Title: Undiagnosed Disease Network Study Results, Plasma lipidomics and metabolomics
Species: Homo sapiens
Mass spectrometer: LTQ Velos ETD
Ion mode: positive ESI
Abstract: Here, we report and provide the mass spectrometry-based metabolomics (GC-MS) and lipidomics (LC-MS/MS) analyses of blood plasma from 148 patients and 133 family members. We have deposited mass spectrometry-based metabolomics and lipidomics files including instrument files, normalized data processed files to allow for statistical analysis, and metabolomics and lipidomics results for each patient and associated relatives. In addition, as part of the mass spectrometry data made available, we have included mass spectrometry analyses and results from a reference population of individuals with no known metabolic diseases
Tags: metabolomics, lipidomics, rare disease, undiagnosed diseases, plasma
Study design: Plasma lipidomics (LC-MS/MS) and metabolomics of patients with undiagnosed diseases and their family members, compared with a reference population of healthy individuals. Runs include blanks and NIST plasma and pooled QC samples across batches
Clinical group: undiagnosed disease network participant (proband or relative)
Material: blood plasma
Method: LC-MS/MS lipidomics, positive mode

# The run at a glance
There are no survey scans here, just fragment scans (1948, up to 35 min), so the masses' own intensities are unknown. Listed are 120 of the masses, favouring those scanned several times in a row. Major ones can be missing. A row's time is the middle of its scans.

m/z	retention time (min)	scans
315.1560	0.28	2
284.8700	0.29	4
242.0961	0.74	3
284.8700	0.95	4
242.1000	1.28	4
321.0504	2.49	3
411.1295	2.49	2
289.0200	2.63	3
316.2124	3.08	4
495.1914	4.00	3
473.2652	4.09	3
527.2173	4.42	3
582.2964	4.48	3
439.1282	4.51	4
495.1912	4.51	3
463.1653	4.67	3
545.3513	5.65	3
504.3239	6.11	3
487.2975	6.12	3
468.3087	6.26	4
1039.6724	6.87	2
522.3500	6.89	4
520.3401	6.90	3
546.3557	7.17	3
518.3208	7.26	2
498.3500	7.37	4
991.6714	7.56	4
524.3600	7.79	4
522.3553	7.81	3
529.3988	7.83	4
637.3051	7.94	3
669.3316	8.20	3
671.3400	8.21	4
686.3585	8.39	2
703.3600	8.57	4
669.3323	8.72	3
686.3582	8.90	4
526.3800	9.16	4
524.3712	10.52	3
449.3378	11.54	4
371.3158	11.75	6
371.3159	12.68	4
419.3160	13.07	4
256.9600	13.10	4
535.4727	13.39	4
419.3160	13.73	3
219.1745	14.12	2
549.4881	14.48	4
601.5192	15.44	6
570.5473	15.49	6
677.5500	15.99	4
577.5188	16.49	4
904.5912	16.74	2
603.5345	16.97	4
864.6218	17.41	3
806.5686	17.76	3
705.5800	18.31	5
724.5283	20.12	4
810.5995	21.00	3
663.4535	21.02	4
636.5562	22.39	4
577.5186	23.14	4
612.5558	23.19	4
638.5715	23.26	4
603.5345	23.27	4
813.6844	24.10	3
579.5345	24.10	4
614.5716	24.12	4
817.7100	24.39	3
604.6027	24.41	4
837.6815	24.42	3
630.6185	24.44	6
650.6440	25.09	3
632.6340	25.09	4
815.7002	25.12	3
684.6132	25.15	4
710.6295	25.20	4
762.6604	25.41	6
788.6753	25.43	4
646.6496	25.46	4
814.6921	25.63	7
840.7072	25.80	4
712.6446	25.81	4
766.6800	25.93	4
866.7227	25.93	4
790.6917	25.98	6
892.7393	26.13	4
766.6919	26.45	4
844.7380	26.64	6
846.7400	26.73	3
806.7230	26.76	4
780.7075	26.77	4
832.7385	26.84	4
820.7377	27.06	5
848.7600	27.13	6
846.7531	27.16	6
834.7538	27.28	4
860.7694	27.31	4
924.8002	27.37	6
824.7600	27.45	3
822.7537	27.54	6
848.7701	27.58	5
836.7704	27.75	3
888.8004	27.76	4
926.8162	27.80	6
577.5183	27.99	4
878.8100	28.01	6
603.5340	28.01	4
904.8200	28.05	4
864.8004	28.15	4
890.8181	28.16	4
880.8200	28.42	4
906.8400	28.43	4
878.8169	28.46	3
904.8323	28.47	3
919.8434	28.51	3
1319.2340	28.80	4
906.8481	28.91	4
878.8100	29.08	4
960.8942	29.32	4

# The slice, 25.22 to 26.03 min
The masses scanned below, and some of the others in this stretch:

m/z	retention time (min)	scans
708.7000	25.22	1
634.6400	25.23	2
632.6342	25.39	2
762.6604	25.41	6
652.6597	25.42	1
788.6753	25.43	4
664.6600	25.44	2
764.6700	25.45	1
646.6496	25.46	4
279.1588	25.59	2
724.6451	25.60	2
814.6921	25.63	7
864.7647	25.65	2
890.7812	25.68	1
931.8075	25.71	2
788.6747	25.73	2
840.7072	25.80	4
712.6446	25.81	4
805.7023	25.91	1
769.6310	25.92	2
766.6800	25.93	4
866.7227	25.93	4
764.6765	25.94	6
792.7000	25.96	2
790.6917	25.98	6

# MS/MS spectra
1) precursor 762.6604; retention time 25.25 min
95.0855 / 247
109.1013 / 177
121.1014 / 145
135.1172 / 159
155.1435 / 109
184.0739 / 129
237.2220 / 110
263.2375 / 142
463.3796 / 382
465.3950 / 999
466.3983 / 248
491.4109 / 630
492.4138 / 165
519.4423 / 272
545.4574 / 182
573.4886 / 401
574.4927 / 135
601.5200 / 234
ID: [M+NH4]+ of TG 44:3, C47H84O6 (rule-based lipid annotation).
Peak formulas, by exact mass: 601.5200 = C39H69O4+ | 573.4886 = C37H65O4+ | 545.4574 = C35H61O4+ | 519.4423 = C33H59O4+ | 491.4109 = C31H55O4+ | 465.3950 = C29H53O4+ | 463.3796 = C29H51O4+ | 263.2375 = C18H31O+ | 237.2220 = C16H29O+ | 155.1435 = C10H19O+ | 135.1172 = C10H15+ | 121.1014 = C9H13+ | 109.1013 = C8H13+ | 95.0855 = C7H11+

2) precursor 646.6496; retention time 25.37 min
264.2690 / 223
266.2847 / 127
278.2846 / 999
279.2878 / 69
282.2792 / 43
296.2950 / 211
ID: Composition C43H84NO2+; not identified further. Confidence 0.99. Likely class: Sphingolipids.
Peak formulas, by exact mass: 296.2950 = C19H38NO+ | 282.2792 = C18H36NO+ | 278.2846 = C19H36N+ | 266.2847 = C18H36N+ | 264.2690 = C18H34N+

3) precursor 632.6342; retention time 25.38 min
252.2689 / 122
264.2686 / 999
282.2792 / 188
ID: The fragments point to ceramide: Cer 18:1;O2/24:0, C42H83NO3, [M+H-H2O]+. Double-bond positions are not determined.
Peak formulas, by exact mass: 282.2792 = C18H36NO+ | 264.2686 = C18H34N+ | 252.2689 = C17H34N+

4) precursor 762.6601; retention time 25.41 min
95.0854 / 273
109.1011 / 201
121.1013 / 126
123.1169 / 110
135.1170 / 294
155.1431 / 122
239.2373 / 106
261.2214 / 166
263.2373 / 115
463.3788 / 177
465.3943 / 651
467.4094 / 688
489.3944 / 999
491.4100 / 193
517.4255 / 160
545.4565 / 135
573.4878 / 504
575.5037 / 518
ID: triacylglycerol; TG 44:3; C47H84O6; [M+NH4]+.
Peak formulas, by exact mass: 575.5037 = C37H67O4+ | 573.4878 = C37H65O4+ | 545.4565 = C35H61O4+ | 517.4255 = C33H57O4+ | 491.4100 = C31H55O4+ | 489.3944 = C31H53O4+ | 467.4094 = C29H55O4+ | 465.3943 = C29H53O4+ | 463.3788 = C29H51O4+ | 263.2373 = C18H31O+ | 261.2214 = C18H29O+ | 239.2373 = C16H31O+ | 155.1431 = C10H19O+ | 135.1170 = C10H15+ | 123.1169 = C9H15+ | 121.1013 = C9H13+ | 109.1011 = C8H13+ | 95.0854 = C7H11+

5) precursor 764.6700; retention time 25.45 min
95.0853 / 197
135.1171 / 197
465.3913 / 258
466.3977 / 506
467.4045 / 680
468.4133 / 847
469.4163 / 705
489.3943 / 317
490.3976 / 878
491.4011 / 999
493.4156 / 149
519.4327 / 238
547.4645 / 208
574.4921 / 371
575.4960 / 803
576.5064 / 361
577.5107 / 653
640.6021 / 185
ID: Tentative composition C47H88NO6+. What was isolated is the M+2 isotope of that ion.

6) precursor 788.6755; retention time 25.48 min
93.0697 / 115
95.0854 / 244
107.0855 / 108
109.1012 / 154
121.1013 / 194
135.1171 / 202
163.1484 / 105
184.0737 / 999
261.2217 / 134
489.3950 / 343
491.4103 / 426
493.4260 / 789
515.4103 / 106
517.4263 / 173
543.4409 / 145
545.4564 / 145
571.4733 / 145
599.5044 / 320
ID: [M+NH4]+ of TG 46:4, C49H86O6 (rule-based lipid annotation). Only the total of carbons and double bonds is known.
Peak formulas, by exact mass: 599.5044 = C39H67O4+ | 571.4733 = C37H63O4+ | 545.4564 = C35H61O4+ | 543.4409 = C35H59O4+ | 517.4263 = C33H57O4+ | 515.4103 = C33H55O4+ | 493.4260 = C31H57O4+ | 491.4103 = C31H55O4+ | 489.3950 = C31H53O4+ | 261.2217 = C18H29O+ | 163.1484 = C12H19+ | 135.1171 = C10H15+ | 121.1013 = C9H13+ | 109.1012 = C8H13+ | 107.0855 = C8H11+ | 95.0854 = C7H11+ | 93.0697 = C7H9+

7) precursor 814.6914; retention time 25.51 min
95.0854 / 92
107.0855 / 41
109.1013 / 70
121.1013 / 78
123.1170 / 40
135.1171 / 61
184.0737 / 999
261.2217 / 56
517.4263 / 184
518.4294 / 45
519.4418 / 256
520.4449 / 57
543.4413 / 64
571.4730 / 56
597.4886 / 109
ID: triacylglycerol; TG 48:5; C51H88O6; [M+NH4]+. Only the total of carbons and double bonds is known.
Peak formulas, by exact mass: 597.4886 = C39H65O4+ | 571.4730 = C37H63O4+ | 543.4413 = C35H59O4+ | 519.4418 = C33H59O4+ | 517.4263 = C33H57O4+ | 261.2217 = C18H29O+ | 135.1171 = C10H15+ | 123.1170 = C9H15+ | 121.1013 = C9H13+ | 109.1013 = C8H13+ | 107.0855 = C8H11+ | 95.0854 = C7H11+

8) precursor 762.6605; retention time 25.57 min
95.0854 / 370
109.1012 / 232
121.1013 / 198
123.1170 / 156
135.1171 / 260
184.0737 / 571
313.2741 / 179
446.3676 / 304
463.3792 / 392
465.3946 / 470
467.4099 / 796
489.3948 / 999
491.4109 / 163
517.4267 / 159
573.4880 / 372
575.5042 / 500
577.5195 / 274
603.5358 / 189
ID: triacylglycerol; TG 44:3; C47H84O6; [M+NH4]+. Only the total of carbons and double bonds is known.
Peak formulas, by exact mass: 603.5358 = C39H71O4+ | 577.5195 = C37H69O4+ | 575.5042 = C37H67O4+ | 573.4880 = C37H65O4+ | 517.4267 = C33H57O4+ | 491.4109 = C31H55O4+ | 489.3948 = C31H53O4+ | 467.4099 = C29H55O4+ | 465.3946 = C29H53O4+ | 463.3792 = C29H51O4+ | 313.2741 = C19H37O3+ | 135.1171 = C10H15+ | 123.1170 = C9H15+ | 121.1013 = C9H13+ | 109.1012 = C8H13+ | 95.0854 = C7H11+

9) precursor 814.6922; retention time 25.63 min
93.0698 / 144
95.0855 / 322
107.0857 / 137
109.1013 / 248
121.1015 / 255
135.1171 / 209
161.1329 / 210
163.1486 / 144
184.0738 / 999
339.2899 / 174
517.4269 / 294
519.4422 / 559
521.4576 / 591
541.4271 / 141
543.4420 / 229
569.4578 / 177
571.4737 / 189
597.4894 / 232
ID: triacylglycerol; TG 48:5; C51H88O6; [M+NH4]+.
Peak formulas, by exact mass: 597.4894 = C39H65O4+ | 571.4737 = C37H63O4+ | 569.4578 = C37H61O4+ | 543.4420 = C35H59O4+ | 541.4271 = C35H57O4+ | 521.4576 = C33H61O4+ | 519.4422 = C33H59O4+ | 517.4269 = C33H57O4+ | 339.2899 = C21H39O3+ | 163.1486 = C12H19+ | 161.1329 = C12H17+ | 135.1171 = C10H15+ | 121.1015 = C9H13+ | 109.1013 = C8H13+ | 107.0857 = C8H11+ | 95.0855 = C7H11+ | 93.0698 = C7H9+

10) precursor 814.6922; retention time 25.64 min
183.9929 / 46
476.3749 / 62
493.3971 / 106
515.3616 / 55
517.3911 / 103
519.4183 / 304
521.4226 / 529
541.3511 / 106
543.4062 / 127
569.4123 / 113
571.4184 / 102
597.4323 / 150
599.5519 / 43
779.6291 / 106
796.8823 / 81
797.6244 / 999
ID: Tentative composition C51H92NO6+. Much of the strong signal is not assigned to this ion.

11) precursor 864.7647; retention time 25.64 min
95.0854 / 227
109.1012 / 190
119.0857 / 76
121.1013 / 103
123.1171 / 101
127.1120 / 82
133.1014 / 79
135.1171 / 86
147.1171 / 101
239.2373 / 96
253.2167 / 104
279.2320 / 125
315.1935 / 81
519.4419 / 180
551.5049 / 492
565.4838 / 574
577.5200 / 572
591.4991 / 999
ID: Tentative composition C53H102NO7+.
Peak formulas, by exact mass: 591.4991 = C37H67O5+ | 577.5200 = C37H69O4+ | 565.4838 = C35H65O5+ | 551.5049 = C35H67O4+ | 519.4419 = C33H59O4+ | 279.2320 = C18H31O2+ | 253.2167 = C16H29O2+ | 239.2373 = C16H31O+ | 147.1171 = C11H15+ | 135.1171 = C10H15+ | 133.1014 = C10H13+ | 127.1120 = C8H15O+ | 123.1171 = C9H15+ | 121.1013 = C9H13+ | 119.0857 = C9H11+ | 109.1012 = C8H13+ | 95.0854 = C7H11+

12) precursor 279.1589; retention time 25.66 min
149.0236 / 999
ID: Likely formula C16H22O4 ([M+H]+, ion C16H23O4+). Confidence 0.96.
Peak formulas, by exact mass: 149.0236 = C8H5O3+

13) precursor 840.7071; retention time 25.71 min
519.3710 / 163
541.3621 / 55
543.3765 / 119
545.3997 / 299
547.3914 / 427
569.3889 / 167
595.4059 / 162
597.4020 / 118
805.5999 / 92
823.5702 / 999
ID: Tentative composition C53H94NO6+. This scan alone may not settle the call. Much of the strong signal is not assigned to this ion.

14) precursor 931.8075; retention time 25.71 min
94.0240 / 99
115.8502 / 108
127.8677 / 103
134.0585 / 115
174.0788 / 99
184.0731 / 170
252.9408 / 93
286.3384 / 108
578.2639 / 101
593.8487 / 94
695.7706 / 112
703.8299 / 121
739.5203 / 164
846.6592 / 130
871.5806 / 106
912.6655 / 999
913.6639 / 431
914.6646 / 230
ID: Tentative composition C57H107N2O7+. Another ion of the same compound would help confirm this.

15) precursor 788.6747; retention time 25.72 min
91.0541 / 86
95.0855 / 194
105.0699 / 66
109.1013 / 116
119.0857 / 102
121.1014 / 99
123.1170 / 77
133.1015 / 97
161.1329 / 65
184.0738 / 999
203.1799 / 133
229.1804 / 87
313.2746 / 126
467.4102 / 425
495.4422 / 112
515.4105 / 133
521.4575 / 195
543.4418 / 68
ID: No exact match. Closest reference: TG 50:5 ([M+NH4]+ 842.7232), shifted by -54.0470 (-C4H6). Ion C49H90NO6+, neutral C49H86O6. The scaffold is a hypothesis.
Peak formulas, by exact mass: 543.4418 = C35H59O4+ | 521.4575 = C33H61O4+ | 515.4105 = C33H55O4+ | 495.4422 = C31H59O4+ | 467.4102 = C29H55O4+ | 203.1799 = C15H23+ | 161.1329 = C12H17+ | 133.1015 = C10H13+ | 123.1170 = C9H15+ | 121.1014 = C9H13+ | 119.0857 = C9H11+ | 109.1013 = C8H13+ | 105.0699 = C8H9+ | 95.0855 = C7H11+ | 91.0541 = C7H7+

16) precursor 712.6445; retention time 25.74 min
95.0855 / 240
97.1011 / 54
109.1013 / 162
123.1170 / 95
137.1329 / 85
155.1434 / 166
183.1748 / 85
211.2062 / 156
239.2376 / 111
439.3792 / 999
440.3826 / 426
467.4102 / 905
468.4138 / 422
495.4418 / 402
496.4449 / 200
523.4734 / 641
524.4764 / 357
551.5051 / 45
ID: [M+NH4]+ of TG 40:0, C43H82O6 (rule-based lipid annotation). Only the total of carbons and double bonds is known.
Peak formulas, by exact mass: 551.5051 = C35H67O4+ | 523.4734 = C33H63O4+ | 495.4418 = C31H59O4+ | 467.4102 = C29H55O4+ | 439.3792 = C27H51O4+ | 239.2376 = C16H31O+ | 211.2062 = C14H27O+ | 183.1748 = C12H23O+ | 155.1434 = C10H19O+ | 137.1329 = C10H17+ | 123.1170 = C9H15+ | 109.1013 = C8H13+ | 97.1011 = C7H13+ | 95.0855 = C7H11+

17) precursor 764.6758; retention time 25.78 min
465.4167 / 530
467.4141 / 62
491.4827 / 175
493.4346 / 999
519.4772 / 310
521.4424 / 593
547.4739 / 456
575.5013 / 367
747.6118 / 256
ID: Composition C47H90NO6+; not identified further. Confidence 1.00.
Peak formulas, by exact mass: 575.5013 = C37H67O4+ | 547.4739 = C35H63O4+ | 521.4424 = C32H59NO4+• | 519.4772 = C34H63O3+ | 491.4827 = C33H63O2+

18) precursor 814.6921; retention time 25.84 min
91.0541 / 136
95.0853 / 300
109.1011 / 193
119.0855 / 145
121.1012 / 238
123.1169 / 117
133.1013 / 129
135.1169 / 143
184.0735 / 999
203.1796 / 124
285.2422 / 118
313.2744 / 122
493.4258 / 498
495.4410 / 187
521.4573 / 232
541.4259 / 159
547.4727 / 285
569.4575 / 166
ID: By mass alone: 135.1169 C10H15+, 133.1013 C10H13+, 123.1169 C9H15+, 121.1012 C9H13+, 119.0855 C9H11+, 109.1011 C8H13+, 95.0853 C7H11+, 91.0541 C7H7+.

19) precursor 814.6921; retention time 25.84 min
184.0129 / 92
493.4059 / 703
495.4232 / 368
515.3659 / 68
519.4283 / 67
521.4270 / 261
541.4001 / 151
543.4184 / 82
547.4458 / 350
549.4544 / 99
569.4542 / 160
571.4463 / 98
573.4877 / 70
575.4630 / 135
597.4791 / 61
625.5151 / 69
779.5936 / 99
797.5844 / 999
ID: Tentative composition C51H92NO6+. Much of the strong signal is not assigned to this ion.

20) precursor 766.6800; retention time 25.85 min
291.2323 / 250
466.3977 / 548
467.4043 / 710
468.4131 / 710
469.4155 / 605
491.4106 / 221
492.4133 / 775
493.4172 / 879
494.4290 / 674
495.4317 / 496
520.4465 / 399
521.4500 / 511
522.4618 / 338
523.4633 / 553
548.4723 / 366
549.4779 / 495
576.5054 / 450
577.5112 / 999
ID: No annotation.

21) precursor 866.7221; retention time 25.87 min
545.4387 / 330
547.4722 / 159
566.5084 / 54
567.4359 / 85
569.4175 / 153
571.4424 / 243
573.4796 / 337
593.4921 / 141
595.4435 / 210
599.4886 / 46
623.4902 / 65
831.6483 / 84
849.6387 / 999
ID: Composition C55H96NO6+; not identified further. Much of the strong signal is not assigned to this ion.

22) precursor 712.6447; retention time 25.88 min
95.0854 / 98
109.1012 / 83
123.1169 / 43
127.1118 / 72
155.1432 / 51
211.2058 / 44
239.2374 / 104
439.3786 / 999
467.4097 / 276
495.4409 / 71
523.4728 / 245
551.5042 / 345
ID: Lipid: TG 40:0 (C43H82O6, [M+NH4]+). Sum composition; the individual chains are not resolved.
Peak formulas, by exact mass: 551.5042 = C35H67O4+ | 523.4728 = C33H63O4+ | 495.4409 = C31H59O4+ | 467.4097 = C29H55O4+ | 439.3786 = C27H51O4+ | 239.2374 = C16H31O+ | 211.2058 = C14H27O+ | 155.1432 = C10H19O+ | 127.1118 = C8H15O+ | 123.1169 = C9H15+ | 109.1012 = C8H13+ | 95.0854 = C7H11+

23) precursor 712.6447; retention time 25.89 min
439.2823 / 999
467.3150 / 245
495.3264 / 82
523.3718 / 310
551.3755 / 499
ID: Tentative composition C43H86NO6+. Much of the strong signal is not assigned to this ion.

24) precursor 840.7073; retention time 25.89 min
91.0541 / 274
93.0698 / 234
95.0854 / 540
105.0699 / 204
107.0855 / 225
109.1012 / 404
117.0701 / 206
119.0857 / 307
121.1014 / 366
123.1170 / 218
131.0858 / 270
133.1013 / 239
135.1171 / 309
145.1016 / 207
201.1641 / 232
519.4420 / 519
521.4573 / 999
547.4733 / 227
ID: Lipid: TG 50:6 (C53H90O6, [M+NH4]+).
Peak formulas, by exact mass: 547.4733 = C35H63O4+ | 521.4573 = C33H61O4+ | 519.4420 = C33H59O4+ | 201.1641 = C15H21+ | 145.1016 = C11H13+ | 135.1171 = C10H15+ | 133.1013 = C10H13+ | 131.0858 = C10H11+ | 123.1170 = C9H15+ | 121.1014 = C9H13+ | 119.0857 = C9H11+ | 117.0701 = C9H9+ | 109.1012 = C8H13+ | 107.0855 = C8H11+ | 105.0699 = C8H9+ | 95.0854 = C7H11+ | 93.0698 = C7H9+ | 91.0541 = C7H7+

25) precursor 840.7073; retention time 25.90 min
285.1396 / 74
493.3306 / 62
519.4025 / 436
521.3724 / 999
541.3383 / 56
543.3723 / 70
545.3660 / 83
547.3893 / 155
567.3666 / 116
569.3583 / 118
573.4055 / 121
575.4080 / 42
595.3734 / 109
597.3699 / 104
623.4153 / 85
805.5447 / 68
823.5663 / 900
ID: Tentative composition C53H94NO6+. Confidence 0.76.
Peak formulas, by exact mass: 573.4055 = C34H55NO6+• | 547.3893 = C32H53NO6+• | 521.3724 = C30H51NO6+• | 519.4025 = C32H55O5+

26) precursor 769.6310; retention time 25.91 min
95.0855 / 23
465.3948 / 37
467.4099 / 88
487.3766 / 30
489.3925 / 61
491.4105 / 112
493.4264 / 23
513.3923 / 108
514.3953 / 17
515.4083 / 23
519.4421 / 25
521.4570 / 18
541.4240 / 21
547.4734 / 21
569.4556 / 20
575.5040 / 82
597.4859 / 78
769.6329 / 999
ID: Likely formula C47H86O6 ([M+Na]+, ion C47H86NaO6+). Confidence 0.91.
Peak formulas, by exact mass: 769.6329 = C47H86NaO6+ (precursor) | 597.4859 = C37H66NaO4+ | 569.4556 = C35H62NaO4+ | 547.4734 = C35H63O4+ | 541.4240 = C33H58NaO4+ | 521.4570 = C33H61O4+ | 519.4421 = C33H59O4+ | 513.3923 = C31H54NaO4+ | 493.4264 = C31H57O4+ | 491.4105 = C31H55O4+ | 467.4099 = C29H55O4+ | 465.3948 = C29H53O4+ | 95.0855 = C7H11+

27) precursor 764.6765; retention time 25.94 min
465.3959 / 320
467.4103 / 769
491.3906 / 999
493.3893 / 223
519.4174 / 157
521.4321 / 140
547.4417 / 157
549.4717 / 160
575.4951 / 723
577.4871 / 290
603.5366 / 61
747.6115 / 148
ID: Appears at about the same time as scan 26, and together they fit one molecule, C47H86O6, as [M+Na]+ there and [M+NH4]+ here. triacylglycerol; TG 44:2; C47H86O6; [M+NH4]+. Sum composition; the individual chains are not resolved.
Peak formulas, by exact mass: 603.5366 = C39H71O4+ | 493.3893 = C30H53O5+ | 467.4103 = C29H55O4+ | 465.3959 = C29H53O4+

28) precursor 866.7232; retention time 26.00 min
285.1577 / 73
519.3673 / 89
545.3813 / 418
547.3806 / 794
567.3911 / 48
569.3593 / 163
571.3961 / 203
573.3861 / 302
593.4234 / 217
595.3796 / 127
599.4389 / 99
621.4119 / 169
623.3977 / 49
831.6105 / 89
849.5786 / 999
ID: Tentative composition C55H96NO6+. Much of the strong signal is not assigned to this ion.

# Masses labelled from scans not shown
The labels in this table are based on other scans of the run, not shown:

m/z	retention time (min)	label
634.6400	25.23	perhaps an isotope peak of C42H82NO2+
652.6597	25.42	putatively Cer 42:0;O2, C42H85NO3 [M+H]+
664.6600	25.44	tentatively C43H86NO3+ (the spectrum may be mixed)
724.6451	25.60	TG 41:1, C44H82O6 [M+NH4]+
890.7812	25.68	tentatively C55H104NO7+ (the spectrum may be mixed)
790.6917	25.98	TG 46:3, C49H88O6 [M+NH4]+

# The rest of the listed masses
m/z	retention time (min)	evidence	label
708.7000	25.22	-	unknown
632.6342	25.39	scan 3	Cer 18:1;O2/24:0, C42H83NO3 [M+H-H2O]+
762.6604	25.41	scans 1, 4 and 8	TG 44:3, C47H84O6 [M+NH4]+
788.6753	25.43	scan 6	TG 46:4, C49H86O6 [M+NH4]+
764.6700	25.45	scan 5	perhaps an isotope peak of C47H88NO6+
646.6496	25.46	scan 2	C43H84NO2+
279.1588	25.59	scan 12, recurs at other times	probably C16H22O4 [M+H]+ (perhaps background, or a peak's tail)
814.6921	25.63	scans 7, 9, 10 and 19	TG 48:5, C51H88O6 [M+NH4]+
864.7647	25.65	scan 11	tentatively C53H102NO7+
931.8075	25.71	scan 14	tentatively C57H107N2O7+
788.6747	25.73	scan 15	probably C49H86O6 [M+NH4]+
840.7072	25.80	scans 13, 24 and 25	TG 50:6, C53H90O6 [M+NH4]+
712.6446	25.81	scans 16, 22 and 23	TG 40:0, C43H82O6 [M+NH4]+
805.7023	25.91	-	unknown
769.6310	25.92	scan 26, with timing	probably [M+Na]+ of the molecule that gives 764.6765 (TG 44:2)
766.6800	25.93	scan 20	unknown
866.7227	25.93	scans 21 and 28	probably C55H96NO6+ (the spectrum may be mixed)
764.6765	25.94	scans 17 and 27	TG 44:2, C47H86O6 [M+NH4]+
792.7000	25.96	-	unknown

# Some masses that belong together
- At 25.94 min, 2 masses probably come from one molecule, TG 44:2 (C47H86O6): 764.6765 [M+NH4]+ and 769.6310 [M+Na]+.